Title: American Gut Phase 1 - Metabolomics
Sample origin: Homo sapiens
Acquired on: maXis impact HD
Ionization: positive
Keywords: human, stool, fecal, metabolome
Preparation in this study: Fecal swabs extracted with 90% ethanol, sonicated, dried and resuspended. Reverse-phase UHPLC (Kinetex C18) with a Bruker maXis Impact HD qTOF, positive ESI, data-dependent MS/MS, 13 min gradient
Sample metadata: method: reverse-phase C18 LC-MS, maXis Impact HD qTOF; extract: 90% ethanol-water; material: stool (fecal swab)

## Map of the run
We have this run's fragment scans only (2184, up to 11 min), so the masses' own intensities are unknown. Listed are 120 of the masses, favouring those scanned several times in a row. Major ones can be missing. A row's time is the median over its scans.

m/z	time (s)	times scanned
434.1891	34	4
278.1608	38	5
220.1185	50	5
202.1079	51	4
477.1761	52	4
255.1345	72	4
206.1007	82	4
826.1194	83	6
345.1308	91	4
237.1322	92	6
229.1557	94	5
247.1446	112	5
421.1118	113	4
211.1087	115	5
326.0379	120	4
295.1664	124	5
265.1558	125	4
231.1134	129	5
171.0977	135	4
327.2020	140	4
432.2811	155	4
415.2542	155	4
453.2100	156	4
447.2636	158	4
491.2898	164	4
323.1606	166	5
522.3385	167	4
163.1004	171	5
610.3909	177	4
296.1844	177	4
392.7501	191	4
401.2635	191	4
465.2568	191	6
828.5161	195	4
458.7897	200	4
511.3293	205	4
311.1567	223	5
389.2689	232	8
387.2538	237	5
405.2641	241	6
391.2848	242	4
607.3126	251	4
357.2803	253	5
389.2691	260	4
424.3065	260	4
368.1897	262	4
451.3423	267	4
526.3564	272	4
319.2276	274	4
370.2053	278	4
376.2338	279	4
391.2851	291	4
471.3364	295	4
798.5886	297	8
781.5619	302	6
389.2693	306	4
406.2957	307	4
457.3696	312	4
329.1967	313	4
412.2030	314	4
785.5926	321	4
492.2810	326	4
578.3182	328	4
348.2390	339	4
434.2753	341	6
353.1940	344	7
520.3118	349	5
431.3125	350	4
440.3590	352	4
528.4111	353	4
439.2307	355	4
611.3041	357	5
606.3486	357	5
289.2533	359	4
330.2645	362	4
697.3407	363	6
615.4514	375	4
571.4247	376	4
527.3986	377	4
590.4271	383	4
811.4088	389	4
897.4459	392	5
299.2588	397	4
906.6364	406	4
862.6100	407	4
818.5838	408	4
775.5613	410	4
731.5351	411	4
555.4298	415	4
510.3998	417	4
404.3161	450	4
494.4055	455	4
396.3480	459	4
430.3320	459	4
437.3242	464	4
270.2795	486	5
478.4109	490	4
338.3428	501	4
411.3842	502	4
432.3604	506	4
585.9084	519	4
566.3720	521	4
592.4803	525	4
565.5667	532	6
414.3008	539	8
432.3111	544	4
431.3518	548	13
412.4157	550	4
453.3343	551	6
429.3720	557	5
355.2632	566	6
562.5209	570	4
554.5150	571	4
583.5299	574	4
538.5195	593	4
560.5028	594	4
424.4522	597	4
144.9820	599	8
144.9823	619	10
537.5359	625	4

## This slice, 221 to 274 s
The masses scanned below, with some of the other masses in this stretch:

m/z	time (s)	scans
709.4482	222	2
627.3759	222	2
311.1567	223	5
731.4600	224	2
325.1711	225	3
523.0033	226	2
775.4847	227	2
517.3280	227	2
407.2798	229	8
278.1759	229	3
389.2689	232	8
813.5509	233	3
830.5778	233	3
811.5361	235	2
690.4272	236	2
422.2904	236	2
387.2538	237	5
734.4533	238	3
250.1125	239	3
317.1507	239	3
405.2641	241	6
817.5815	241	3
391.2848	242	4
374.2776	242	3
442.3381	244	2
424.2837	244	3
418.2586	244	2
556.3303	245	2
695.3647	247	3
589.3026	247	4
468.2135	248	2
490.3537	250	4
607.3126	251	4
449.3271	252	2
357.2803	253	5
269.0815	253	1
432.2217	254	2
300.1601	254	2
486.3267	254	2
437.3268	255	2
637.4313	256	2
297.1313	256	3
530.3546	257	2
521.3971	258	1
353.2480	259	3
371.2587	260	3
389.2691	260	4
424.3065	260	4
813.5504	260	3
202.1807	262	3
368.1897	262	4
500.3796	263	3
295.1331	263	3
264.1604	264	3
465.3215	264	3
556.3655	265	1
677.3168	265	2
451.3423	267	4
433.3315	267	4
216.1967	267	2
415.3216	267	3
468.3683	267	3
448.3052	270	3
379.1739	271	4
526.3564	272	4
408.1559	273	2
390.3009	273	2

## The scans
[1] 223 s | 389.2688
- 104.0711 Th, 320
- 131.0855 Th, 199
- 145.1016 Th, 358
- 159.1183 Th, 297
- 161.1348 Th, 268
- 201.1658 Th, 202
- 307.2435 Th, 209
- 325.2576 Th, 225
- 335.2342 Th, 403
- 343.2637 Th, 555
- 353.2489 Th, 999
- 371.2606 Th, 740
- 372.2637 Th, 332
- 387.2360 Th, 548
The ion is C24H37O4+.

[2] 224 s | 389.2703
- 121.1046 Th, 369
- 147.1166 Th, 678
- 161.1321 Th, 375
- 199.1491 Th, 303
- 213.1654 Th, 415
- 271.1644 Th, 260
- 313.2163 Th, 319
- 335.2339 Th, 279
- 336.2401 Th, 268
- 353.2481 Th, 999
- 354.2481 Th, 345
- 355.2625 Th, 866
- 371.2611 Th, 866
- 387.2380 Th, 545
The ion is C24H37O4+.

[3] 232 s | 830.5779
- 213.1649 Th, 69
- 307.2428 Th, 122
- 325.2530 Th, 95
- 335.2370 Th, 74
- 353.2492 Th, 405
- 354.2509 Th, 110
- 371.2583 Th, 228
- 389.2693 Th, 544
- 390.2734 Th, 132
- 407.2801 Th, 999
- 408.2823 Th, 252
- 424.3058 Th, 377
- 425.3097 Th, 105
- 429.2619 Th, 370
[2M+NH4]+ of C24H38O5; best candidate, uncertain: 3-alpha-7-beta-12-keto, CC(CCC(=O)O)C1CCC2C3C(O)CC4CC(O)CCC4(C)C3CC(=O)C12C. Another ion of the same compound would help confirm this. (p = 0.53).
Assigned peaks:
  213.1649 C16H21+
  307.2428 C23H31+
  325.2530 C23H33O+
  335.2370 C24H31O+
  353.2492 C24H33O2+
  371.2583 C24H35O3+
  389.2693 C24H37O4+
  407.2801 C24H39O5+
  424.3058 C24H42NO5+

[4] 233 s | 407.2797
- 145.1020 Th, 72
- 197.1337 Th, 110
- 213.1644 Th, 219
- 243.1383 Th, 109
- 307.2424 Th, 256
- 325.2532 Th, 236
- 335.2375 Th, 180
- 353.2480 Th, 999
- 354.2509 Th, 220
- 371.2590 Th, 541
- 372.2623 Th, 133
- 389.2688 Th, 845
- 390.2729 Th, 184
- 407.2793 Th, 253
Elutes with scan 3, and together they fit one molecule, C24H38O5, as [2M+NH4]+ there and [M+H]+ here. Level 3: C24H38O5 | [M+H]+ | 3-alpha-7-beta-12-keto or isomer | CC(CCC(=O)O)C1CCC2C3C(O)CC4CC(O)CCC4(C)C3CC(=O)C12C.
Assigned peaks:
  145.1020 C11H13+
  197.1337 C15H17+
  213.1644 C16H21+
  307.2424 C23H31+
  325.2532 C23H33O+
  335.2375 C24H31O+
  353.2480 C24H33O2+ (loss of 3 H2O)
  371.2590 C24H35O3+ (loss of 2 H2O)
  389.2688 C24H37O4+ (loss of H2O)
  407.2793 C24H39O5+ (precursor)

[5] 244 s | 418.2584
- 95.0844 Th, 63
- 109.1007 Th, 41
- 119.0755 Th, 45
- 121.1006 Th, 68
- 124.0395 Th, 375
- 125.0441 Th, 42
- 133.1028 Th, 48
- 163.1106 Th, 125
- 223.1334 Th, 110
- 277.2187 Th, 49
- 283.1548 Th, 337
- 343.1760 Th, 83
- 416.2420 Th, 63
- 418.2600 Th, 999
Tentative composition C24H36NO5+. A better scan would help confirm this. (p = 0.82).
Assigned peaks:
  109.1007 C8H13+
  121.1006 C9H13+
  124.0395 C6H6NO2+
  223.1334 C13H19O3+
  283.1548 C15H23O5+
  418.2600 C24H36NO5+ (precursor)

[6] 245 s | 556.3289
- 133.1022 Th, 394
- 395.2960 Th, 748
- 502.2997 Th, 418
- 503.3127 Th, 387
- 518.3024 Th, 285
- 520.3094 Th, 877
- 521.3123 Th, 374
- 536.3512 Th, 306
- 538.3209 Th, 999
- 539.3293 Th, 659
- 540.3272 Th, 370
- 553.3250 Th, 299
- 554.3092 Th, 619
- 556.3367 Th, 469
Tentative composition C29H50NO7S+. A better scan would help confirm this. (p = 0.82).
Assigned peaks:
  133.1022 C10H13+
  395.2960 C27H39O2+
  502.2997 C29H44NO4S+ (loss of 3 H2O)
  520.3094 C29H46NO5S+ (loss of 2 H2O)
  538.3209 C29H48NO6S+ (loss of H2O)
  539.3293 C29H49NO6S+•
  556.3367 C29H50NO7S+ (precursor)

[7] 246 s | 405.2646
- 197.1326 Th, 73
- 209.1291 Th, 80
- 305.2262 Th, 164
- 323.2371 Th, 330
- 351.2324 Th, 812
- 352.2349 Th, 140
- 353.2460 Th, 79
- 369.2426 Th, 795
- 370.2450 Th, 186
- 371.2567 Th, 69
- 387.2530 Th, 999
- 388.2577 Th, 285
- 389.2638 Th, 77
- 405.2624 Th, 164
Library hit: 3a-7,12-diketo-cholanic-acid; C24H36O5; [M+H]+; CC(CCC(=O)O)C1CCC2C3C(=O)CC4CC(O)CCC4(C)C3CC(=O)C12C. No standard was run, so an isomer is possible. (Lipids and lipid-like molecules > Steroids and steroid derivatives).
Assigned peaks:
  197.1326 C15H17+
  305.2262 C23H29+
  323.2371 C23H31O+
  351.2324 C24H31O2+ (loss of 3 H2O)
  369.2426 C24H33O3+ (loss of 2 H2O)
  387.2530 C24H35O4+ (loss of H2O)
  405.2624 C24H37O5+ (precursor)

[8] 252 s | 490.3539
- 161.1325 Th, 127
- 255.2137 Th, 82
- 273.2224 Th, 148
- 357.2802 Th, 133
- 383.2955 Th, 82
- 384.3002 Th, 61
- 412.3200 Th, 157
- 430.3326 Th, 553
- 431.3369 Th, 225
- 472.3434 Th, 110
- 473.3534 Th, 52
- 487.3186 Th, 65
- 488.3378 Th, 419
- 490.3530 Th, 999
C29H48NO5+; most likely C29H47NO5 as [M+H]+. No structure assigned. (p = 0.91).
Assigned peaks:
  161.1325 C12H17+
  273.2224 C19H29O+
  357.2802 C24H37O2+
  383.2955 C26H39O2+
  412.3200 C27H42NO2+ (loss of C2H6O3)
  430.3326 C27H44NO3+ (loss of C2H4O2)
  472.3434 C29H46NO4+ (loss of H2O)
  490.3530 C29H48NO5+ (precursor)

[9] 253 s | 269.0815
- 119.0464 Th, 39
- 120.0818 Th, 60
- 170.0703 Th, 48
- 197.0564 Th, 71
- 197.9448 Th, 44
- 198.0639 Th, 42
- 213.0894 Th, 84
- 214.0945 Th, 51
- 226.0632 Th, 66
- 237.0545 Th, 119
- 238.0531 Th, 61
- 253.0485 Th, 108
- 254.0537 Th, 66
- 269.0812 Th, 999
Neutral losses: CH4O to 237.0545. By mass alone: 120.0818 C8H10N+. Commonly read as 120.0818 (phenylalanine immonium), though other structures fit.

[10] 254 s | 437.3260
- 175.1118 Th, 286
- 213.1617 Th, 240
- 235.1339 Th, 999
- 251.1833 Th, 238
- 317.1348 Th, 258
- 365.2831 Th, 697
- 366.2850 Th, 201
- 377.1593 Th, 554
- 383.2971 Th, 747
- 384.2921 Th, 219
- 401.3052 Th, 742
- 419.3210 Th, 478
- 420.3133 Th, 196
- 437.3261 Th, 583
The ion is C26H45O5+. (p = 0.93). Class: Steroids and steroid derivatives.
Assigned peaks:
  175.1118 C12H15O+
  235.1339 C14H19O3+
  365.2831 C26H37O+
  383.2971 C26H39O2+ (loss of 3 H2O)
  401.3052 C26H41O3+ (loss of 2 H2O)
  437.3261 C26H45O5+ (precursor)
Ranked candidates for C26H44O5 [M+H]+:
  CCC1C(O)C2C3CCC(C(C)CCC(=O)O)C3(C)CC(O)C2C2(C)CCC(O)CC12, p=20%
  CC(CCCCC(=O)O)C1CCC2C3C(O)C(O)C4CC(O)CCC4(C)C3CCC12C, p=7%
  CCOC(=O)CCC(C)C1CCC2C3C(O)C(O)C4CC(O)CCC4(C)C3CCC12C, p=7%
  none of these, p=66%

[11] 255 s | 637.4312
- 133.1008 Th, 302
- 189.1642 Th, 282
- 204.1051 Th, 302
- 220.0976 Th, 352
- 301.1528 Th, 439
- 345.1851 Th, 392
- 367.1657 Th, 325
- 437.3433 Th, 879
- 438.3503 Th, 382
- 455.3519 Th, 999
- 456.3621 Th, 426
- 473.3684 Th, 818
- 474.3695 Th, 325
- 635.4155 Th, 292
By mass alone: 133.1008 C10H13+.

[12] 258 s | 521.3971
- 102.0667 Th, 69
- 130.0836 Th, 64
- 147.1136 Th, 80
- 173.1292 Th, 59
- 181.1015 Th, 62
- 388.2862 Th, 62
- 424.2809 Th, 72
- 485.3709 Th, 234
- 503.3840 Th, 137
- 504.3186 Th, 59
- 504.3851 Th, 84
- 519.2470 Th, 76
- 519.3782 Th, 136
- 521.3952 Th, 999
No confident match or formula.

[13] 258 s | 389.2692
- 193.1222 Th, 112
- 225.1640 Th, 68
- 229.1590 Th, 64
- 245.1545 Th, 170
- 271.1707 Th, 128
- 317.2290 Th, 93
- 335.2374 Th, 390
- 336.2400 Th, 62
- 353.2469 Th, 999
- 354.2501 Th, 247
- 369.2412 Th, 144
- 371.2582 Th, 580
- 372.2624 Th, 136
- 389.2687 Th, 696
The ion is C24H37O4+. (p = 1.00). Class: Steroids and steroid derivatives.
Assigned peaks:
  193.1222 C12H17O2+
  225.1640 C17H21+
  229.1590 C16H21O+
  245.1545 C16H21O2+
  271.1707 C18H23O2+
  335.2374 C24H31O+ (loss of 3 H2O)
  353.2469 C24H33O2+ (loss of 2 H2O)
  371.2582 C24H35O3+ (loss of H2O)
  389.2687 C24H37O4+ (precursor)

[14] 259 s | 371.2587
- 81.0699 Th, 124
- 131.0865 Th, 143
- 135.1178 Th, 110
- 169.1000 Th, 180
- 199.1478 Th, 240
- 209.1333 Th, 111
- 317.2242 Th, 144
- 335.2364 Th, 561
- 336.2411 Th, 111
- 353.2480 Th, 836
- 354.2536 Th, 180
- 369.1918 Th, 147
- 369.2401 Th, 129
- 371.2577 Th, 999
The ion is C24H35O3+. (p = 1.00).
Assigned peaks:
  81.0699 C6H9+
  131.0865 C10H11+
  135.1178 C10H15+
  199.1478 C15H19+
  209.1333 C16H17+
  335.2364 C24H31O+ (loss of 2 H2O)
  353.2480 C24H33O2+ (loss of H2O)
  371.2577 C24H35O3+ (precursor)

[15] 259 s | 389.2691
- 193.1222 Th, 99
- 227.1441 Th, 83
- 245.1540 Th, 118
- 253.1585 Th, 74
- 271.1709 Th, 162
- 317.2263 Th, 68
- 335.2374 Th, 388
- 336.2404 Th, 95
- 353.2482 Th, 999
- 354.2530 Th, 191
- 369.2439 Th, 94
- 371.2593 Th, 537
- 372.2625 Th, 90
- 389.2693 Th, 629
The ion is C24H37O4+. (p = 1.00). Class: Steroids and steroid derivatives.
Assigned peaks:
  193.1222 C12H17O2+
  227.1441 C16H19O+
  245.1540 C16H21O2+
  271.1709 C18H23O2+
  317.2263 C24H29+
  335.2374 C24H31O+ (loss of 3 H2O)
  353.2482 C24H33O2+ (loss of 2 H2O)
  371.2593 C24H35O3+ (loss of H2O)
  389.2693 C24H37O4+ (precursor)

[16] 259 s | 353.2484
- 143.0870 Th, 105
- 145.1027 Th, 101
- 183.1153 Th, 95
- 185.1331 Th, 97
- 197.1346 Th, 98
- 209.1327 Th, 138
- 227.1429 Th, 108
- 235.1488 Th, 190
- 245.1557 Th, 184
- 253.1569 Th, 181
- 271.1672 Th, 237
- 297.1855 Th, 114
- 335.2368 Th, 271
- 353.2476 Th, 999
The ion is C24H33O2+. (p = 1.00). Class: Steroids and steroid derivatives. May be an in-source fragment.
Assigned peaks:
  185.1331 C14H17+
  209.1327 C16H17+
  227.1429 C16H19O+
  235.1488 C18H19+
  297.1855 C20H25O2+ (loss of C4H8)
  335.2368 C24H31O+ (loss of H2O)
  353.2476 C24H33O2+ (precursor)

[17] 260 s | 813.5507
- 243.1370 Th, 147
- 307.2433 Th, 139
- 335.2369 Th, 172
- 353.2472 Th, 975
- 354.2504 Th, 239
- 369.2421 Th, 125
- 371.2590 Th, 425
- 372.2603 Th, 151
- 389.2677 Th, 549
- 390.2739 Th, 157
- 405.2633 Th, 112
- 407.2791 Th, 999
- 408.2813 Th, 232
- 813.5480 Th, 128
The ion is C48H77O10+. (p = 1.00).
Assigned peaks:
  307.2433 C23H31+
  335.2369 C24H31O+
  353.2472 C24H33O2+
  369.2421 C24H33O3+
  371.2590 C24H35O3+
  389.2677 C24H37O4+
  405.2633 C24H37O5+
  407.2791 C24H39O5+
  813.5480 C48H77O10+ (precursor)

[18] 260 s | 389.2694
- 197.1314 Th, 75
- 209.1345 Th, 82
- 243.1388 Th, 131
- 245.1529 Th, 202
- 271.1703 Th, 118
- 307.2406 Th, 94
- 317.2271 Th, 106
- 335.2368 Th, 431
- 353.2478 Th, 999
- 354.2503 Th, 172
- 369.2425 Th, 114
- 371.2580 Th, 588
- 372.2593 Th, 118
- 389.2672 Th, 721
The ion is C24H37O4+. (p = 1.00). Class: Steroids and steroid derivatives.
Assigned peaks:
  243.1388 C16H19O2+
  245.1529 C16H21O2+
  271.1703 C18H23O2+
  317.2271 C24H29+
  335.2368 C24H31O+ (loss of 3 H2O)
  353.2478 C24H33O2+ (loss of 2 H2O)
  371.2580 C24H35O3+ (loss of H2O)
  389.2672 C24H37O4+ (precursor)

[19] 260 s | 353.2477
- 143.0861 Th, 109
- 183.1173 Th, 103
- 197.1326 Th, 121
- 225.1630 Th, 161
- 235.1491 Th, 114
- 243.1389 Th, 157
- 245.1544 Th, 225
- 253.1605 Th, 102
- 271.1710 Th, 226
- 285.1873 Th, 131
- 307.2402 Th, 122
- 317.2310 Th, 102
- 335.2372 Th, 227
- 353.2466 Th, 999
The ion is C24H33O2+. May be an in-source fragment. (p = 1.00).
Assigned peaks:
  143.0861 C11H11+
  183.1173 C14H15+
  197.1326 C15H17+
  225.1630 C17H21+
  235.1491 C18H19+
  243.1389 C16H19O2+
  245.1544 C16H21O2+
  253.1605 C18H21O+
  271.1710 C18H23O2+ (loss of C6H10)
  335.2372 C24H31O+ (loss of H2O)
  353.2466 C24H33O2+ (precursor)

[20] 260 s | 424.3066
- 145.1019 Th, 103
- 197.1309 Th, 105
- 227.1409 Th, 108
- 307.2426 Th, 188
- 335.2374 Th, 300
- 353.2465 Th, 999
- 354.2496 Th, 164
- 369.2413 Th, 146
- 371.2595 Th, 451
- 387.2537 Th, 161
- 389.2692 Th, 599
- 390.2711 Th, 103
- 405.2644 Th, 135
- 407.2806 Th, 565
C24H42NO5+; most likely C24H38O5 as [M+NH4]+. No structure assigned. (p = 0.96). Class: Steroids and steroid derivatives.
Assigned peaks:
  145.1019 C11H13+
  307.2426 C23H31+
  335.2374 C24H31O+
  353.2465 C24H33O2+
  371.2595 C24H35O3+ (loss of 2 H2O + NH3)
  389.2692 C24H37O4+ (loss of H2O + NH3)
  407.2806 C24H39O5+ (loss of NH3)

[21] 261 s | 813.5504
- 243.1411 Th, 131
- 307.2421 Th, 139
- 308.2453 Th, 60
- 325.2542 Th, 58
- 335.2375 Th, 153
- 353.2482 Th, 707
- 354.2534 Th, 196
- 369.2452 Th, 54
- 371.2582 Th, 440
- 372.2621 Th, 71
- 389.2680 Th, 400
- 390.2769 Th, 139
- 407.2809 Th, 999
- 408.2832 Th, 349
Appears at about the same time as scan 20, and the two masses fit one molecule, C24H38O5, as [M+NH4]+ there and [2M+H]+ here. So this ion is probably C48H77O10+.
Assigned peaks:
  307.2421 C23H31+
  325.2542 C23H33O+
  335.2375 C24H31O+
  353.2482 C24H33O2+
  369.2452 C24H33O3+
  371.2582 C24H35O3+
  389.2680 C24H37O4+
  390.2769 C24H38O4+•
  407.2809 C24H39O5+

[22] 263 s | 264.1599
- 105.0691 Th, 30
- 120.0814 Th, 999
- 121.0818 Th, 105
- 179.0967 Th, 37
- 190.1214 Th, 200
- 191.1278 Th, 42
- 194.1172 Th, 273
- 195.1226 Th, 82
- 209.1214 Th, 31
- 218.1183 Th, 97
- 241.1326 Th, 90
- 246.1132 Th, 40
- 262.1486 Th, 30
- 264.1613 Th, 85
C15H22NO3+; most likely C15H21NO3 as [M+H]+. No structure assigned. A better scan would help confirm this. (p = 0.84).
Assigned peaks:
  120.0814 C8H10N+
  194.1172 C11H16NO2+ (loss of C4H6O)
  218.1183 C13H16NO2+ (loss of C2H6O)
  264.1613 C15H22NO3+ (precursor)

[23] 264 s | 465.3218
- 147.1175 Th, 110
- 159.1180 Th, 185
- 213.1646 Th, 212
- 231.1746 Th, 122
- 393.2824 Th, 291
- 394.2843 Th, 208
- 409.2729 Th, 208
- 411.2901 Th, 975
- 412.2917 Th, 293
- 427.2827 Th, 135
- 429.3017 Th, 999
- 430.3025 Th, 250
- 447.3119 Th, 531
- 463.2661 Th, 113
The ion is C27H45O6+. (p = 0.99).
Assigned peaks:
  147.1175 C11H15+
  159.1180 C12H15+
  213.1646 C16H21+
  231.1746 C16H23O+
  411.2901 C27H39O3+ (loss of 3 H2O)
  429.3017 C27H41O4+ (loss of 2 H2O)
  447.3119 C27H43O5+ (loss of H2O)

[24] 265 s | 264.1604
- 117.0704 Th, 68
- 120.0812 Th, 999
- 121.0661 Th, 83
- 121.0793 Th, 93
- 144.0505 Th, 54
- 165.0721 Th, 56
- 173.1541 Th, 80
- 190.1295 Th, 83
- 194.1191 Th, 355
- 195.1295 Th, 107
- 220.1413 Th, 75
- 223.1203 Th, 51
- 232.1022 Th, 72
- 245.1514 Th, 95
C15H22NO3+; most likely C15H21NO3 as [M+H]+. No structure assigned. (p = 0.90). Class: Carboxylic acids and derivatives.
Assigned peaks:
  117.0704 C9H9+
  120.0812 C8H10N+
  194.1191 C11H16NO2+ (loss of C4H6O)

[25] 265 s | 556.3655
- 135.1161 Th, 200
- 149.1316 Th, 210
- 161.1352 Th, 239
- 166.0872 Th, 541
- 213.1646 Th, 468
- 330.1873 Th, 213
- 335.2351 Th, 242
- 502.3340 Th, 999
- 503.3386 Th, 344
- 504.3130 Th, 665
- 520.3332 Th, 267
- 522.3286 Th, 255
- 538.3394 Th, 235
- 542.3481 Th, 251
Neutral losses: 3 H2O to 502.3340. By mass alone: 166.0872 C9H12NO2+.

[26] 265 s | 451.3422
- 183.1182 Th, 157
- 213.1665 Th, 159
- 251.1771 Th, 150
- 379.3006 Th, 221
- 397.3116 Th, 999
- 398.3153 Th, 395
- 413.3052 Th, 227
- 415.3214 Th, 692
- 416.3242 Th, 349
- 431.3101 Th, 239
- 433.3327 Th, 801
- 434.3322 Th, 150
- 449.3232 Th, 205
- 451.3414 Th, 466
The ion is C27H47O5+. (p = 0.99). Class: Steroids and steroid derivatives.
Assigned peaks:
  183.1182 C14H15+
  379.3006 C27H39O+
  397.3116 C27H41O2+ (loss of 3 H2O)
  415.3214 C27H43O3+ (loss of 2 H2O)
  433.3327 C27H45O4+ (loss of H2O)
  451.3414 C27H47O5+ (precursor)

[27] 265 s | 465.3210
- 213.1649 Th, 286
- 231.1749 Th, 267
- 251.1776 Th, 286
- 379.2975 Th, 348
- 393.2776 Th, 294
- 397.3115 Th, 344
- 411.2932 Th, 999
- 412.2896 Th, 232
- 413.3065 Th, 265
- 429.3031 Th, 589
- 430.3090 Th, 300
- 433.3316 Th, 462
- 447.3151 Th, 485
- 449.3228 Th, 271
The ion is C27H45O6+.

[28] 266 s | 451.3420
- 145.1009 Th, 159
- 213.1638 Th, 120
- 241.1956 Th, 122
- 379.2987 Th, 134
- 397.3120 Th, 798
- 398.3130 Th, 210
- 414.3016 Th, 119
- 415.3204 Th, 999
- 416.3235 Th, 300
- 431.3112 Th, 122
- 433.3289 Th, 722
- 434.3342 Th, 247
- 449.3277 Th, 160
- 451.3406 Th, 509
The ion is C27H47O5+. (p = 0.99). Class: Steroids and steroid derivatives.
Assigned peaks:
  145.1009 C11H13+
  213.1638 C16H21+
  241.1956 C18H25+
  379.2987 C27H39O+
  397.3120 C27H41O2+ (loss of 3 H2O)
  415.3204 C27H43O3+ (loss of 2 H2O)
  451.3406 C27H47O5+ (precursor)

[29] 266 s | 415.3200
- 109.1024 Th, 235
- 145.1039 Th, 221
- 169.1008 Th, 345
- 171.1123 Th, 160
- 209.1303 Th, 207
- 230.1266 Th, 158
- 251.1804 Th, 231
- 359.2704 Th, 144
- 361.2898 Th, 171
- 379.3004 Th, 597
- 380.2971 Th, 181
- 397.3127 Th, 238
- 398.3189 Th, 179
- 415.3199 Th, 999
The ion is C27H43O3+.

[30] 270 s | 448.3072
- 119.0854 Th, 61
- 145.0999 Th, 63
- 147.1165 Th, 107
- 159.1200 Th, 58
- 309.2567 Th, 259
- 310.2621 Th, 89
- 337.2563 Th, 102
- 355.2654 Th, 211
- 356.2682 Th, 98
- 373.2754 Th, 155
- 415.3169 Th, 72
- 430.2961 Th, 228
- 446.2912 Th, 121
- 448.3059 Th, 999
The ion is C26H42NO5+. (p = 0.99). Class: Steroids and steroid derivatives.
Assigned peaks:
  119.0854 C9H11+
  147.1165 C11H15+
  309.2567 C23H33+
  355.2654 C24H35O2+ (loss of C2H7NO3)
  373.2754 C24H37O3+ (loss of C2H5NO2)
  430.2961 C26H40NO4+ (loss of H2O)
  448.3059 C26H42NO5+ (precursor)

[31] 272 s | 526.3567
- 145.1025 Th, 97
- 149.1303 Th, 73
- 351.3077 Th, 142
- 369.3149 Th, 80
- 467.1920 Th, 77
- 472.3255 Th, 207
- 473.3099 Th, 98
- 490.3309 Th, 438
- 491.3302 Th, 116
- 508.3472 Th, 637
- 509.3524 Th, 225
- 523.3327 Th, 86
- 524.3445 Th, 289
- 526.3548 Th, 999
The ion is C29H52NO5S+. (p = 0.91). Class: Steroids and steroid derivatives.
Assigned peaks:
  351.3077 C23H43S+
  369.3149 C26H41O+
  472.3255 C29H46NO2S+ (loss of 3 H2O)
  473.3099 C29H45O3S+ (loss of 2 H2O + NH3)
  508.3472 C29H50NO4S+ (loss of H2O)
  526.3548 C29H52NO5S+ (precursor)
Ranked candidates for C29H51NO5S [M+H]+:
  CCC1C(O)C2C3CCC(C(C)CCC(=O)NS(=O)(=O)C(C)C)C3(C)CCC2C2(C)CCC(O)CC12, p=15%
  none of these, p=85%

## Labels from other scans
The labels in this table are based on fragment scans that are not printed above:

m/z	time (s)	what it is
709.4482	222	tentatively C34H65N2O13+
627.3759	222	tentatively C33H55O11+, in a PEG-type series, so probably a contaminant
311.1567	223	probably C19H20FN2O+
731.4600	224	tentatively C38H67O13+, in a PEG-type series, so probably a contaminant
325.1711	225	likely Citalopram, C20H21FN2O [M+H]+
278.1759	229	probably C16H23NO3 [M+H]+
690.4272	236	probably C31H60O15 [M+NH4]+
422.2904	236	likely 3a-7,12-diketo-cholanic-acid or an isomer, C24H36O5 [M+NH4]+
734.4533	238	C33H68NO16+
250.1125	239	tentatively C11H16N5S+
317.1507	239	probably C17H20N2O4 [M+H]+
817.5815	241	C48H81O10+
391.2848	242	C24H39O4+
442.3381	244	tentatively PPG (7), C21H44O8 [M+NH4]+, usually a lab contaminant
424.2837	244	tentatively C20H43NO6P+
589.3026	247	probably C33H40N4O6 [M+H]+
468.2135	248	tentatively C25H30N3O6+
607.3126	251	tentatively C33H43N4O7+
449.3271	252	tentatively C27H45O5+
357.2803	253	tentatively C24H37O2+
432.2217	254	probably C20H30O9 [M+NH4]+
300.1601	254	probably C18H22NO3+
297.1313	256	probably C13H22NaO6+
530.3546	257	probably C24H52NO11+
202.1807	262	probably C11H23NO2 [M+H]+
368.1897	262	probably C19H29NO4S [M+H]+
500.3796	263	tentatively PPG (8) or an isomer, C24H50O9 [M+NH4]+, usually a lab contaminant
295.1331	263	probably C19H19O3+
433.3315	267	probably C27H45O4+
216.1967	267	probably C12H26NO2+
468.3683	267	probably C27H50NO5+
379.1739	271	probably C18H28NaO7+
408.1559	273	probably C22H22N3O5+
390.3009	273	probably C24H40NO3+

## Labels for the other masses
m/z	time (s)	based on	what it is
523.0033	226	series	probably a PEG-type polymer or detergent, in a series with steps of C2H4O
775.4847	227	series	probably a PEG-type polymer or detergent, in a series with steps of C2H4O
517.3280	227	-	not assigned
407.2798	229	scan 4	tentatively 3-alpha-7-beta-12-keto or an isomer, C24H38O5 [M+H]+
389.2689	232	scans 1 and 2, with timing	probably [M+H-H2O]+ of the molecule that gives 407.2798 (tentatively 3-alpha-7-beta-12-keto or an isomer)
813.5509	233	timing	probably [2M+H]+ of the molecule that gives 407.2798 (tentatively 3-alpha-7-beta-12-keto or an isomer)
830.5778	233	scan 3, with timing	probably [2M+NH4]+ of the molecule that gives 407.2798 (tentatively 3-alpha-7-beta-12-keto or an isomer)
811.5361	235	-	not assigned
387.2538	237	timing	probably [M+H-H2O]+ of the molecule that gives 405.2641 (putatively 3a-7,12-diketo-cholanic-acid)
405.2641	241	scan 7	putatively 3a-7,12-diketo-cholanic-acid, C24H36O5 [M+H]+
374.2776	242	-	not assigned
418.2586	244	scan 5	tentatively C24H36NO5+
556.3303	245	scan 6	tentatively C29H50NO7S+
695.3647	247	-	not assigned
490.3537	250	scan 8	probably C29H47NO5 [M+H]+
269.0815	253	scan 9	not assigned
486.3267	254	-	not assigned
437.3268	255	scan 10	C26H45O5+
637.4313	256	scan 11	not assigned
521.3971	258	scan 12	not assigned
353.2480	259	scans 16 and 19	C24H33O2+
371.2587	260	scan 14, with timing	probably [M+H-2H2O]+ of the molecule that gives 424.3065 (C24H38O5)
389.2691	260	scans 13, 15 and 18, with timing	probably [M+H-H2O]+ of the molecule that gives 424.3065 (C24H38O5)
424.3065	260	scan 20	probably C24H38O5 [M+NH4]+
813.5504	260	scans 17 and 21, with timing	probably [2M+H]+ of the molecule that gives 424.3065 (C24H38O5)
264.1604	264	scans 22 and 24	probably C15H21NO3 [M+H]+
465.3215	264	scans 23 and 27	C27H45O6+
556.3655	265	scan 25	not assigned
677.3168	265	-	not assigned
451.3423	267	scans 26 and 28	C27H47O5+
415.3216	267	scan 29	probably C27H43O3+
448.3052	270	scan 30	C26H42NO5+
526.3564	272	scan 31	C29H52NO5S+

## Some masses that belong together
- At 229 s, 4 masses probably come from one molecule, tentatively 3-alpha-7-beta-12-keto or an isomer (C24H38O5): 407.2798 [M+H]+, 389.2689 [M+H-H2O]+, 813.5509 [2M+H]+ and 830.5778 [2M+NH4]+.
- At 241 s, 2 masses probably come from one molecule, putatively 3a-7,12-diketo-cholanic-acid (C24H36O5): 405.2641 [M+H]+ and 387.2538 [M+H-H2O]+.
- At 260 s, 4 masses probably come from one molecule, C24H38O5: 424.3065 [M+NH4]+, 389.2691 [M+H-H2O]+, 371.2587 [M+H-2H2O]+ and 813.5504 [2M+H]+.